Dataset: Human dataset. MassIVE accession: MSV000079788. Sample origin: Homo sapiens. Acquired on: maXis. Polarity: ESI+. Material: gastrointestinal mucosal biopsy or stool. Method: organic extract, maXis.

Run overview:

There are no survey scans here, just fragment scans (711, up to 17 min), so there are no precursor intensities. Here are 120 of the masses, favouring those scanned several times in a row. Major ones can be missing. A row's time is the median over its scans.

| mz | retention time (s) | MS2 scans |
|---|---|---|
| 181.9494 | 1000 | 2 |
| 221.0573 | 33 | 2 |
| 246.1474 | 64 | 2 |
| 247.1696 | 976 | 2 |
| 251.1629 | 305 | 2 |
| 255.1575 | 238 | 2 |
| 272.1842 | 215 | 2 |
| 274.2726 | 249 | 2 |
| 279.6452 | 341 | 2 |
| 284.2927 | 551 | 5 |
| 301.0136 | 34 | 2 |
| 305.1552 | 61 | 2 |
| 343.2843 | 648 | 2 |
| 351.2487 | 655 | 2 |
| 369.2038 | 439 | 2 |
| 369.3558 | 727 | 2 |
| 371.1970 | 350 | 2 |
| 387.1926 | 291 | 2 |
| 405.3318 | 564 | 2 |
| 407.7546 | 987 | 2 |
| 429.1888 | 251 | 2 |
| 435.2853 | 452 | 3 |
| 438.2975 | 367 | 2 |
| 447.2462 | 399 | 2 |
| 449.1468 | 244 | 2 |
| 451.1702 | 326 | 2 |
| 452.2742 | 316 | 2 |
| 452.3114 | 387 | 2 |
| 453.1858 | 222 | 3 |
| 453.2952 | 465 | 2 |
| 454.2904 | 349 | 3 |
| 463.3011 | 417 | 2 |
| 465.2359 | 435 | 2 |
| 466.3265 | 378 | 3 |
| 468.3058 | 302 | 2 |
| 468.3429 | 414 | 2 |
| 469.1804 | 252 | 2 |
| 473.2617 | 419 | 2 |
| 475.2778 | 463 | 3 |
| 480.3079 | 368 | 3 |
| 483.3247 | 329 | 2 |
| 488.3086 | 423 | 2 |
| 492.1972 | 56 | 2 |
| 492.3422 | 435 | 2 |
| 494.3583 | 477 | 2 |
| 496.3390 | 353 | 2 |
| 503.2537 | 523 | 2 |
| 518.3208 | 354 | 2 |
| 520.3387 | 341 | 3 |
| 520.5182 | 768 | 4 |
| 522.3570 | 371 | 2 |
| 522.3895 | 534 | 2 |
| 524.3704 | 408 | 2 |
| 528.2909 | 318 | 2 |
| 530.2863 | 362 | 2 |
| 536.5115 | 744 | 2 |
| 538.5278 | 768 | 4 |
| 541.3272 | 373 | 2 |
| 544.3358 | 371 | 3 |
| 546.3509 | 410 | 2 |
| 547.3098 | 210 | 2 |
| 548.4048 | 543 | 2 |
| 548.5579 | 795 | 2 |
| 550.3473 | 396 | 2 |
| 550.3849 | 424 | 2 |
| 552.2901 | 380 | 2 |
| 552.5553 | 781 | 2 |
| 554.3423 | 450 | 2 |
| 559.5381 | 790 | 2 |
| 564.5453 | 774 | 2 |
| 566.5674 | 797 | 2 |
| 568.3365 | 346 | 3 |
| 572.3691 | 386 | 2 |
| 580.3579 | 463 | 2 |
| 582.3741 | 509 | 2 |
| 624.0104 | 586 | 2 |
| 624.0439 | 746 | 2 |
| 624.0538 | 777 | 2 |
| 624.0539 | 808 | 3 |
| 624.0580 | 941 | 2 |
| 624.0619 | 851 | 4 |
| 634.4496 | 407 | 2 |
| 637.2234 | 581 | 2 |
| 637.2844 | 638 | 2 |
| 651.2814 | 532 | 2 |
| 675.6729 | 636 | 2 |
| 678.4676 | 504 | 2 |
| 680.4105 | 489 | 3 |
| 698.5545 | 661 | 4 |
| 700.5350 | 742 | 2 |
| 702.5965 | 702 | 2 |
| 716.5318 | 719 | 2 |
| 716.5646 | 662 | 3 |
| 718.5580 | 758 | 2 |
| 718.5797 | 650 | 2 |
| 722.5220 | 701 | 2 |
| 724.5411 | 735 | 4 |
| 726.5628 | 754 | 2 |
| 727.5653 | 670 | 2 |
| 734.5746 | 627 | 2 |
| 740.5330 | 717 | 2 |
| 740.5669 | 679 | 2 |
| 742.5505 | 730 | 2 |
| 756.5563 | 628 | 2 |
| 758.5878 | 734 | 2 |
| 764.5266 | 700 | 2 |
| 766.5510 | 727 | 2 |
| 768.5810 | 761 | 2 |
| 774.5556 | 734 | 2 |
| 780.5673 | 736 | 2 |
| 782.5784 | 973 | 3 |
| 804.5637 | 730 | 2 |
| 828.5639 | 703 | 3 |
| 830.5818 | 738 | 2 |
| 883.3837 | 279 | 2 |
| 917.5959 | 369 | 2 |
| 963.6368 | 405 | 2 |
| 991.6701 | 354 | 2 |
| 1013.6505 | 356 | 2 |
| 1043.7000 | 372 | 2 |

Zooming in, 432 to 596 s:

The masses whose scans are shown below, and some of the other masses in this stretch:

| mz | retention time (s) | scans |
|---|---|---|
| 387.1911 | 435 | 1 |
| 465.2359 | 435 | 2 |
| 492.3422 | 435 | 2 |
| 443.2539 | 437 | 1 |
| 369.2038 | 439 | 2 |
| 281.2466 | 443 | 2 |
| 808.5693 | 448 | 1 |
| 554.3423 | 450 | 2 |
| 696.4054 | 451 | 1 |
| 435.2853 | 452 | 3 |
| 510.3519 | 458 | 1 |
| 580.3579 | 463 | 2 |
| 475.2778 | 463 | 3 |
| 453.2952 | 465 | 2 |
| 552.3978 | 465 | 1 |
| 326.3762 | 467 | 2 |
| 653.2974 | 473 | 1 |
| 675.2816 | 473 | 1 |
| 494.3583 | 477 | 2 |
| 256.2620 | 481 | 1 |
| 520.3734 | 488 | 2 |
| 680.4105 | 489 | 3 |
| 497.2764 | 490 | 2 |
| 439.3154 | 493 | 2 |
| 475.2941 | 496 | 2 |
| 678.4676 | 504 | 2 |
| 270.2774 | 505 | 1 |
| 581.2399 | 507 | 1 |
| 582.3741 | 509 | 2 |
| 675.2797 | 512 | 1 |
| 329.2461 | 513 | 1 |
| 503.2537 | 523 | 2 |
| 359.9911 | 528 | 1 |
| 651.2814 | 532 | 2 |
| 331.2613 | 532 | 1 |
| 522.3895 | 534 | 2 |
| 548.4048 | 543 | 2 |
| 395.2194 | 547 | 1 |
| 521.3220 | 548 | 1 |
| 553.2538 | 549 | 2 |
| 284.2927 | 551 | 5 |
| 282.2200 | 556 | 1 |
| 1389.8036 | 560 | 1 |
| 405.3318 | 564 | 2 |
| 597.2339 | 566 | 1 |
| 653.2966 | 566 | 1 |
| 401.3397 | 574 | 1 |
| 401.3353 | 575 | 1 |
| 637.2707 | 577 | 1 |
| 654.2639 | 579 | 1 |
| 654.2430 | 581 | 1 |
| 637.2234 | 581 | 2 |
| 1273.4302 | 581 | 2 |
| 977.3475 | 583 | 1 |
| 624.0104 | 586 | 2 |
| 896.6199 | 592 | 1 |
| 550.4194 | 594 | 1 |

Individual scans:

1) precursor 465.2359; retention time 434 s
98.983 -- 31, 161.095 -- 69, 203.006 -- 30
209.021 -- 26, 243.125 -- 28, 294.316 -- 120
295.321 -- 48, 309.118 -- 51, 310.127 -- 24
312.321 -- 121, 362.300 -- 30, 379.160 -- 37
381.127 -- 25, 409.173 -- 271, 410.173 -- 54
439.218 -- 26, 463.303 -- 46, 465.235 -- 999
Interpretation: Ion formula probably C25H34N2NaO5+. Another ion of the same compound would help confirm this. Confidence 0.79.
Fragment ions: 161.095 C11H13O+ | 309.118 C16H18N2NaO3+ (loss of C9H16O2) | 379.160 C20H24N2NaO4+ (loss of C5H10O) | 409.173 C21H26N2NaO5+ (loss of C4H8) | 465.235 precursor

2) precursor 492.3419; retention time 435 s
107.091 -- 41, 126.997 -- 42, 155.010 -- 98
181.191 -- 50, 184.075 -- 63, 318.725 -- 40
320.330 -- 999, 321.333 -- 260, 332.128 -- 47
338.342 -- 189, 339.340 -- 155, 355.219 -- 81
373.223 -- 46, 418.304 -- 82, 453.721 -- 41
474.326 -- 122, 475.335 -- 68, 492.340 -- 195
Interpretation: Ion formula probably C25H51NO6P+. Confidence 0.54. Likely class: Glycerophospholipids.
Fragment ions: 155.010 C3H8O5P+ | 184.075 C12H10NO+ | 320.330 C22H42N+ (loss of C3H9O6P) | 338.342 C22H44NO+ (loss of C3H7O5P) | 418.304 C22H45NO4P+ (loss of C3H6O2) | 492.340 precursor

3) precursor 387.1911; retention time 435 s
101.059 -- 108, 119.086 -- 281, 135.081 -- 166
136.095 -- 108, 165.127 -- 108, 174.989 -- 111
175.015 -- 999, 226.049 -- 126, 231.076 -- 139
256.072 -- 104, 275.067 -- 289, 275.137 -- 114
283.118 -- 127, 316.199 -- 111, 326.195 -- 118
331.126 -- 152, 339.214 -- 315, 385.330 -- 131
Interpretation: Ion C21H27N2O5+, likely [M+H]+ of C21H26N2O5; structure open. This scan alone may not settle the call. Confidence 0.71.
Candidates for C21H26N2O5 [M+H]+, with the chance of each: C#CCCCCC(=O)NC(=O)CC(NC(=O)CCc1ccc(C)cc1)C(=O)O, p=16% | something else, p=84%
Fragment ions: 101.059 C5H9O2+ | 119.086 C9H11+ | 135.081 C9H11O+ | 136.095 C5H14NO3+ | 165.127 C11H17O+ | 226.049 C13H8NO3+ (loss of C8H19NO2) | 231.076 C12H11N2O3+ (loss of C9H16O2) | 275.067 C13H11N2O5+ (loss of C8H16) | 275.137 C15H19N2O3+ (loss of C6H8O2) | 331.126 C17H19N2O5+ (loss of C4H8)

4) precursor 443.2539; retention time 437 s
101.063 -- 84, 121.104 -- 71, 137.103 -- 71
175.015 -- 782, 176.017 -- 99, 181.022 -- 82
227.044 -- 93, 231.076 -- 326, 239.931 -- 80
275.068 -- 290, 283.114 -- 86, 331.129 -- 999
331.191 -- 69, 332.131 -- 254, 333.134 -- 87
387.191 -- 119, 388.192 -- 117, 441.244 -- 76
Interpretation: Ion formula probably C25H35N2O5+. This scan alone may not settle the call. Confidence 0.89.
Fragment ions: 181.022 C7H5N2O4+ | 227.044 C12H7N2O3+ | 231.076 C12H11N2O3+ | 331.129 C17H19N2O5+ (loss of C8H16) | 331.191 C20H27O4+ (loss of C5H8N2O) | 387.191 C21H27N2O5+ (loss of C4H8)

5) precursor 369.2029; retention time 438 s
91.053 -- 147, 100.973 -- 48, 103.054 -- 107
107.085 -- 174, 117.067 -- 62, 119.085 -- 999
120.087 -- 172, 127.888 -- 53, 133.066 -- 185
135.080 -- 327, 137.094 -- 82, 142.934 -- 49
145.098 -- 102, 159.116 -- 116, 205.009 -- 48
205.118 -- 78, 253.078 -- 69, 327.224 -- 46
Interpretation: Composition C23H29O4+; not identified further. This scan alone may not settle the call. Confidence 0.91.
Fragment ions: 91.053 C7H7+ | 103.054 C8H7+ | 107.085 C8H11+ | 119.085 C9H11+ | 133.066 C9H9O+ | 135.080 C9H11O+ | 159.116 C12H15+

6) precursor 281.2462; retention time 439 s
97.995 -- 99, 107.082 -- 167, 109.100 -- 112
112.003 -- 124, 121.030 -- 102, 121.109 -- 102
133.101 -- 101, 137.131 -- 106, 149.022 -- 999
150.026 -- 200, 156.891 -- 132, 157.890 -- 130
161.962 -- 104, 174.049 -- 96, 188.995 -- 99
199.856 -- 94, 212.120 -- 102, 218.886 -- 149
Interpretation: Ion formula probably C18H33O2+. This scan alone may not settle the call. Some main peaks are unassigned, so the spectrum may be mixed.

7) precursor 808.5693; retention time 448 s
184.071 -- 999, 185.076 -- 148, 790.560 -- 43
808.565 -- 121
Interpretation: Ion formula probably C42H83NO11P+. Confidence 0.61.
Candidates for C42H82NO11P [M+H]+, with the chance of each: CCCCCCCCCCCCCCCC(=O)OCC(COP(=O)([O-])OCC[N+](C)(C)C)OC(=O)CCCCCCCC1OOC(CCCCCCCC)O1, p=19% | something else, p=81%
Fragment ions: 184.071 C5H15NO4P+ | 790.560 C42H81NO10P+ (loss of H2O) | 808.565 precursor

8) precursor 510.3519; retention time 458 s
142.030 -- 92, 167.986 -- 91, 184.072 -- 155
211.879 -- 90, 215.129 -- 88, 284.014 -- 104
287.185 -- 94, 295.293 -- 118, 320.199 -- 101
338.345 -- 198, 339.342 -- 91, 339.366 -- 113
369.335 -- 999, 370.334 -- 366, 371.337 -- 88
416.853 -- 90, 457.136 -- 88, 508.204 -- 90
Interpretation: Ion formula probably C25H53NO7P+. Confidence 0.54.
Fragment ions: 184.072 C5H15NO4P+ | 320.199 C15H31NO4P+ (loss of C10H22O3) | 369.335 C23H45O3+ (loss of C2H8NO4P)

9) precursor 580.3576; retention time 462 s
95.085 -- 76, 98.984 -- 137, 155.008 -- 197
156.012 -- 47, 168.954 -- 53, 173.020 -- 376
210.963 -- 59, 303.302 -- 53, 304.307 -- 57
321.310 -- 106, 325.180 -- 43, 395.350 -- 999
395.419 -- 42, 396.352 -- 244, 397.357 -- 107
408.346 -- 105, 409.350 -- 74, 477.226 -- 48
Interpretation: Ion C28H55NO9P+, likely [M+H]+ of C28H54NO9P; structure open. Confidence 0.94.
Fragment ions: 95.085 C7H11+ | 98.984 H4O4P+ | 155.008 C3H8O5P+ | 173.020 C3H10O6P+ | 210.963 C4H4O8P+ | 303.302 C22H39+ | 395.350 C25H47O3+ (loss of C3H8NO6P) | 408.346 C25H46NO3+ (loss of C3H9O6P)

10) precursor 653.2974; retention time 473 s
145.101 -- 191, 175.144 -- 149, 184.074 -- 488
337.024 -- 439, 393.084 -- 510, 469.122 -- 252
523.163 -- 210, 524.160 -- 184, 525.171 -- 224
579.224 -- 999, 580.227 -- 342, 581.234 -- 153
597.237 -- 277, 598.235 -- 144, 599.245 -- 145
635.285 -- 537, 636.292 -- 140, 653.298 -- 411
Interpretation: Formula C34H41FN4O8 ([M+H]+), rings plus double bonds: 16. No structure assigned.
Fragment ions: 175.144 C8H19N2O2+ | 523.163 C26H24FN4O7+ (loss of C8H18O) | 525.171 C26H26FN4O7+ (loss of C8H16O) | 579.224 C30H32FN4O7+ (loss of C4H10O) | 581.234 C30H34FN4O7+ (loss of C4H8O) | 597.237 C30H34FN4O8+ (loss of C4H8) | 599.245 C30H36FN4O8+ (loss of C4H6) | 635.285 C34H40FN4O7+ (loss of H2O) | 653.298 precursor

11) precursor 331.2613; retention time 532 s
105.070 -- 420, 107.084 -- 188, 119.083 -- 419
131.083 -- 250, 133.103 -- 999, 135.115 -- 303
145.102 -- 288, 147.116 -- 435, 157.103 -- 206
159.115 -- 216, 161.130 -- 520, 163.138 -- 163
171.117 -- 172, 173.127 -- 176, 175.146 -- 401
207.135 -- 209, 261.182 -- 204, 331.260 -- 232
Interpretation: Composition C22H35O2+; not identified further. Some main peaks are unassigned, so the spectrum may be mixed.

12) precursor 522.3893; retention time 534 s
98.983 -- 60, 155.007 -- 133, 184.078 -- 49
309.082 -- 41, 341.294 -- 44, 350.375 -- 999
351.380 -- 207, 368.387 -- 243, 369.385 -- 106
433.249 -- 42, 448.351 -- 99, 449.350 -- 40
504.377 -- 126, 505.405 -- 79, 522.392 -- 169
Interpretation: Likely the lipid LPE O-22:1 (C27H56NO6P, [M+H]+). This scan alone may not settle the call. Confidence 0.71.
Fragment ions: 98.983 H4O4P+ | 350.375 C24H48N+ (loss of C3H9O6P) | 368.387 C24H50NO+ (loss of C3H7O5P) | 448.351 C24H51NO4P+ (loss of C3H6O2) | 504.377 C27H55NO5P+ (loss of H2O) | 522.392 precursor

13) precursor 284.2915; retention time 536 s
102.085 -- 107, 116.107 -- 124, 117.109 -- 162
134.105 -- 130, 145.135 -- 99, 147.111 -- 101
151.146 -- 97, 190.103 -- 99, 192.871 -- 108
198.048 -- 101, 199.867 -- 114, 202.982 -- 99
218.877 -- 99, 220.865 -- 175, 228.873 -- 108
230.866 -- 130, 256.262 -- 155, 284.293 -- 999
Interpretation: Ion formula probably C18H38NO+. This scan alone may not settle the call.

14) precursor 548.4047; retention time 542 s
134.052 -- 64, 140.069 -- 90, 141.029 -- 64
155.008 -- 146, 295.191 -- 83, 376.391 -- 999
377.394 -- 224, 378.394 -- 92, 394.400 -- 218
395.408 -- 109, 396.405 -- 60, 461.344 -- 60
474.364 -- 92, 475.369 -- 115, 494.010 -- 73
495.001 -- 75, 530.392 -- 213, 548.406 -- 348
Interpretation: Likely the lipid LPE O-24:2 (C29H58NO6P, [M+H]+). This scan alone may not settle the call. Confidence 0.76.
Fragment ions: 140.069 C7H10NO2+ | 141.029 C3H10O4P+ | 376.391 C26H50N+ (loss of C3H9O6P) | 394.400 C26H52NO+ (loss of C3H7O5P) | 474.364 C26H53NO4P+ (loss of C3H6O2) | 530.392 C29H57NO5P+ (loss of H2O) | 548.406 precursor

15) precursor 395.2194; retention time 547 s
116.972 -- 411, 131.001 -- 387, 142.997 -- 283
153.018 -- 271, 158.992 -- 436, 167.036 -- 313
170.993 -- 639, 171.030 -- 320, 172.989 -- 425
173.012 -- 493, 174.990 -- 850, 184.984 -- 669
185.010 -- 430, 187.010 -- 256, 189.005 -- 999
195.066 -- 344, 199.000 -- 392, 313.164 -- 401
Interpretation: Likely metal adduct ion. This scan alone may not settle the call. Confidence 0.67.

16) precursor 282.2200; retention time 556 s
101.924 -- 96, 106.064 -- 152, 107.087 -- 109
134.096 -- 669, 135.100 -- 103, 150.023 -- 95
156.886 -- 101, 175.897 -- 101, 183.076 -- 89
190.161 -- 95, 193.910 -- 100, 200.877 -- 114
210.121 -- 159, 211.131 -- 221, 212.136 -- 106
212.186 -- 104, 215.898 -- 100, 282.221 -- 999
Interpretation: Ion formula probably C20H28N+. This scan alone may not settle the call.

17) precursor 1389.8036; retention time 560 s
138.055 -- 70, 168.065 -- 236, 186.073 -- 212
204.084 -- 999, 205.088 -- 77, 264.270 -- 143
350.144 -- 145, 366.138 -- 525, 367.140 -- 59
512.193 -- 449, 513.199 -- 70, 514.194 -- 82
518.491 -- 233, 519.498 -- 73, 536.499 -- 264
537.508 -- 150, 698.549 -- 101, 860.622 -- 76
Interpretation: Tentatively Fuc-GA1 t18:0/16:1, CCCCCCC=CCCCCCCCC(=O)NC(COC1OC(CO)C(OC2OC(CO)C(OC3OC(CO)C(O)C(OC4OC(CO)C(O)C(O)C4OC4OC(C)C(O)C(O)C4O)C3NC(C)=O)C(O)C2O)C(O)C1O)C(O)C(O)CCCCCCCCCCCCCC or a related isomer (C66H120N2O28, [M+H]+). This scan alone may not settle the call. Confidence 0.51.
Candidates for C66H120N2O28 [M+H]+, with the chance of each: Fuc-GA1 t18:0/16:1, CCCCCCC=CCCCCCCCC(=O)NC(COC1OC(CO)C(OC2OC(CO)C(OC3OC(CO)C(O)C(OC4OC(CO)C(O)C(O)C4OC4OC(C)C(O)C(O)C4O)C3NC(C)=O)C(O)C2O)C(O)C1O)C(O)C(O)CCCCCCCCCCCCCC, p=12% | something else, p=88%
Fragment ions: 138.055 C7H8NO2+ | 168.065 C8H10NO3+ | 204.084 C8H14NO5+ | 264.270 C18H34N+ | 350.144 C14H24NO9+ | 366.138 C14H24NO10+ | 518.491 C34H64NO2+

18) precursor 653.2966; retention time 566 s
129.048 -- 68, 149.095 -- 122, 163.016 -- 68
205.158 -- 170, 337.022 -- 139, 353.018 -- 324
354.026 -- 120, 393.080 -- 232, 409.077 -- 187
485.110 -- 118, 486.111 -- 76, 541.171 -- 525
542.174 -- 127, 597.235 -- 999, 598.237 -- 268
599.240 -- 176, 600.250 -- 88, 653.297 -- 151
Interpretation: Mass differences fit C4H8 to 597.235. No formula scored well. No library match.

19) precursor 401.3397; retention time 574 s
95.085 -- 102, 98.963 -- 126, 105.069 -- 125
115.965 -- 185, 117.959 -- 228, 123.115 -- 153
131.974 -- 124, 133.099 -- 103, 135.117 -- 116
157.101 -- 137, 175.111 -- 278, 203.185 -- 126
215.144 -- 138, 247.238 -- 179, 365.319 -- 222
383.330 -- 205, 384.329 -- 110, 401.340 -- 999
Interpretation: Composition C27H45O2+; not identified further.

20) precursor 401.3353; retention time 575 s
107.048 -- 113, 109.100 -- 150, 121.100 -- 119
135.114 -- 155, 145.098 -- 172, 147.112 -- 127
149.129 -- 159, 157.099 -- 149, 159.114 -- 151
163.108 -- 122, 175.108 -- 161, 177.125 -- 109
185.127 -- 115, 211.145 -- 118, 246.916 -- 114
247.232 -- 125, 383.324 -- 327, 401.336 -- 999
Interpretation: Ion formula probably C22H45N2O4+. This spectrum alone may not be enough to confirm it. Confidence 0.52.
Candidates for C22H44N2O4 [M+H]+, with the chance of each: CCCCCCCCCCCCCCCC(=O)NCCN(CCO)CC(=O)O, p=24% | something else, p=76%
Fragment ions: 107.048 C7H7O+ | 109.100 C8H13+ | 121.100 C9H13+ | 145.098 C6H13N2O2+ | 147.112 C6H15N2O2+ | 149.129 C6H17N2O2+ | 163.108 C6H15N2O3+ | 175.108 C7H15N2O3+ | 185.127 C9H17N2O2+ | 211.145 C11H19N2O2+ | 383.324 C22H43N2O3+ (loss of H2O) | 401.336 precursor

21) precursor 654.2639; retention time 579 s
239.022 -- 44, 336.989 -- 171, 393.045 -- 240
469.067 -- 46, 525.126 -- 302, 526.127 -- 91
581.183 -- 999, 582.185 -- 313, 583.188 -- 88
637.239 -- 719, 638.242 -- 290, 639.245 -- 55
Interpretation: Mass differences fit NH3 to 637.239. Ranked ion formulas (unconfirmed): C26H44N3O16+ 0.31; C31H39F3N3O9+ 0.15. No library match.

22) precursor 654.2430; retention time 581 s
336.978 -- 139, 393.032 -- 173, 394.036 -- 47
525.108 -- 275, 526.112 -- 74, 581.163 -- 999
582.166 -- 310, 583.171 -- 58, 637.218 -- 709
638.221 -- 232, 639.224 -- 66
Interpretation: Mass differences fit NH3 to 637.218. Ranked ion formulas (unconfirmed): C31H39F3N3O7S+ 0.15; C30H38F2N3O11+ 0.15. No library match.

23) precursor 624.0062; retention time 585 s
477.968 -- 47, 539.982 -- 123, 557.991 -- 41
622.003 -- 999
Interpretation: Likely inorganic or metal-containing ion. Confidence 0.80.

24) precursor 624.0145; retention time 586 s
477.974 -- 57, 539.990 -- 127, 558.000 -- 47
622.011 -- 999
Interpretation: Likely inorganic or metal-containing ion. Confidence 0.80.

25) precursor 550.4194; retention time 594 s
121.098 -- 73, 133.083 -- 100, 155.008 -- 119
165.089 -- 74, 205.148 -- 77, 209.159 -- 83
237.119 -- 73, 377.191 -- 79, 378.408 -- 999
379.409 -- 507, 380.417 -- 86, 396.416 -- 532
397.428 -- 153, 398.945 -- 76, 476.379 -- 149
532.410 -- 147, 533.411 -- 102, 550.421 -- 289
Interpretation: Ion formula probably C29H61NO6P+. Confidence 0.56.
Fragment ions: 378.408 C26H52N+ (loss of C3H9O6P) | 396.416 C26H54NO+ (loss of C3H7O5P) | 532.410 C29H59NO5P+ (loss of H2O) | 550.421 precursor

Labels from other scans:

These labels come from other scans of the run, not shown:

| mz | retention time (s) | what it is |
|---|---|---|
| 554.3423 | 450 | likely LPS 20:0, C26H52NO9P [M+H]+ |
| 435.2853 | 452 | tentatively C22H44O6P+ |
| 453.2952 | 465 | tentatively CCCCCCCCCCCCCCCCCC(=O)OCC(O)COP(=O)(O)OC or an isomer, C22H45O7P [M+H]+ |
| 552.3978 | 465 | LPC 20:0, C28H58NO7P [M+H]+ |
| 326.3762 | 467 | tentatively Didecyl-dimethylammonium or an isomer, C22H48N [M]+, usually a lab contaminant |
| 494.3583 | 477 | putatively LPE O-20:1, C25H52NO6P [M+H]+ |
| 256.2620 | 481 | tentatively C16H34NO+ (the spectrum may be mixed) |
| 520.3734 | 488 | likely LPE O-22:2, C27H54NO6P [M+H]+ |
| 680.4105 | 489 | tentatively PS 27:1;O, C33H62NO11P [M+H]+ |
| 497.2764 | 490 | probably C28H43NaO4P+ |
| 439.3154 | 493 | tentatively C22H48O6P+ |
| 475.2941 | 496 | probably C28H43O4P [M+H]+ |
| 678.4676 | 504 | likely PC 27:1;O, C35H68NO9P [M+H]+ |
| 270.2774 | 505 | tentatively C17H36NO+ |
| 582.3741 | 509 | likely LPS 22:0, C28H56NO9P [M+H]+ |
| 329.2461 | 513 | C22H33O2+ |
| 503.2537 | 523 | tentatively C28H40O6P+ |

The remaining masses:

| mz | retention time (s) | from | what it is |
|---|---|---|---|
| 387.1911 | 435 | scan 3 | probably C21H26N2O5 [M+H]+ |
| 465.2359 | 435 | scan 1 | tentatively C25H34N2NaO5+ |
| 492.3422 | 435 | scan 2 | tentatively C25H51NO6P+ |
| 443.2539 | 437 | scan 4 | tentatively C25H35N2O5+ |
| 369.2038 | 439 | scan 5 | probably C23H29O4+ |
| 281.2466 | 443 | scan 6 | tentatively C18H33O2+ (the spectrum may be mixed) |
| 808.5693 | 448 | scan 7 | tentatively C42H83NO11P+ |
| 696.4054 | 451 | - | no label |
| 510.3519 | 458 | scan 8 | tentatively C25H53NO7P+ |
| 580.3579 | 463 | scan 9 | probably C28H54NO9P [M+H]+ |
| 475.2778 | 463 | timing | probably [M+Na]+ of the molecule that gives 453.2952 (tentatively CCCCCCCCCCCCCCCCCC(=O)OCC(O)COP(=O)(O)OC or an isomer) |
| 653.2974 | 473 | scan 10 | probably C34H41FN4O8 [M+H]+ |
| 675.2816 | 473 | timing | probably [M+Na]+ of the molecule that gives 653.2974 (C34H41FN4O8) |
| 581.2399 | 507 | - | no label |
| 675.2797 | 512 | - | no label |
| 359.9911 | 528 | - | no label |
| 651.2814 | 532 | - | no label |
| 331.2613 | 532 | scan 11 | probably C22H35O2+ (the spectrum may be mixed) |
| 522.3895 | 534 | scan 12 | likely LPE O-22:1, C27H56NO6P [M+H]+ |
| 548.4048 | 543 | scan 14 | likely LPE O-24:2, C29H58NO6P [M+H]+ |
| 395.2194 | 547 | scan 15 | probably a metal adduct ion |
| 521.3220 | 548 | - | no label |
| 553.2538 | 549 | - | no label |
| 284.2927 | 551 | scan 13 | tentatively C18H38NO+ |
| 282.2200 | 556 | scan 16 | tentatively C20H28N+ |
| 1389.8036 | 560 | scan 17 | tentatively Fuc-GA1 t18:0/16:1 or an isomer, C66H120N2O28 [M+H]+ |
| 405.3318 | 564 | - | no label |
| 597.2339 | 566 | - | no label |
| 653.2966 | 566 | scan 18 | no label |
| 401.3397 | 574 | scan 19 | probably C27H45O2+ |
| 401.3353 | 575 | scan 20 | tentatively C22H45N2O4+ |
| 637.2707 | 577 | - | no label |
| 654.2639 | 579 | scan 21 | no label |
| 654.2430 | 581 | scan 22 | no label |
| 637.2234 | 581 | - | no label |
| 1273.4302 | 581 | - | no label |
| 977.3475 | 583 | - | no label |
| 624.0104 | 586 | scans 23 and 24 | probably an inorganic or metal-containing ion |
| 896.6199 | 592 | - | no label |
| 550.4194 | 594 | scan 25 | tentatively C29H61NO6P+ |

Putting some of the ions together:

- At 465 s, 2 masses probably come from one molecule, tentatively CCCCCCCCCCCCCCCCCC(=O)OCC(O)COP(=O)(O)OC or an isomer (C22H45O7P): 453.2952 [M+H]+ and 475.2778 [M+Na]+.
- At 473 s, 2 masses probably come from one molecule, C34H41FN4O8: 653.2974 [M+H]+ and 675.2816 [M+Na]+.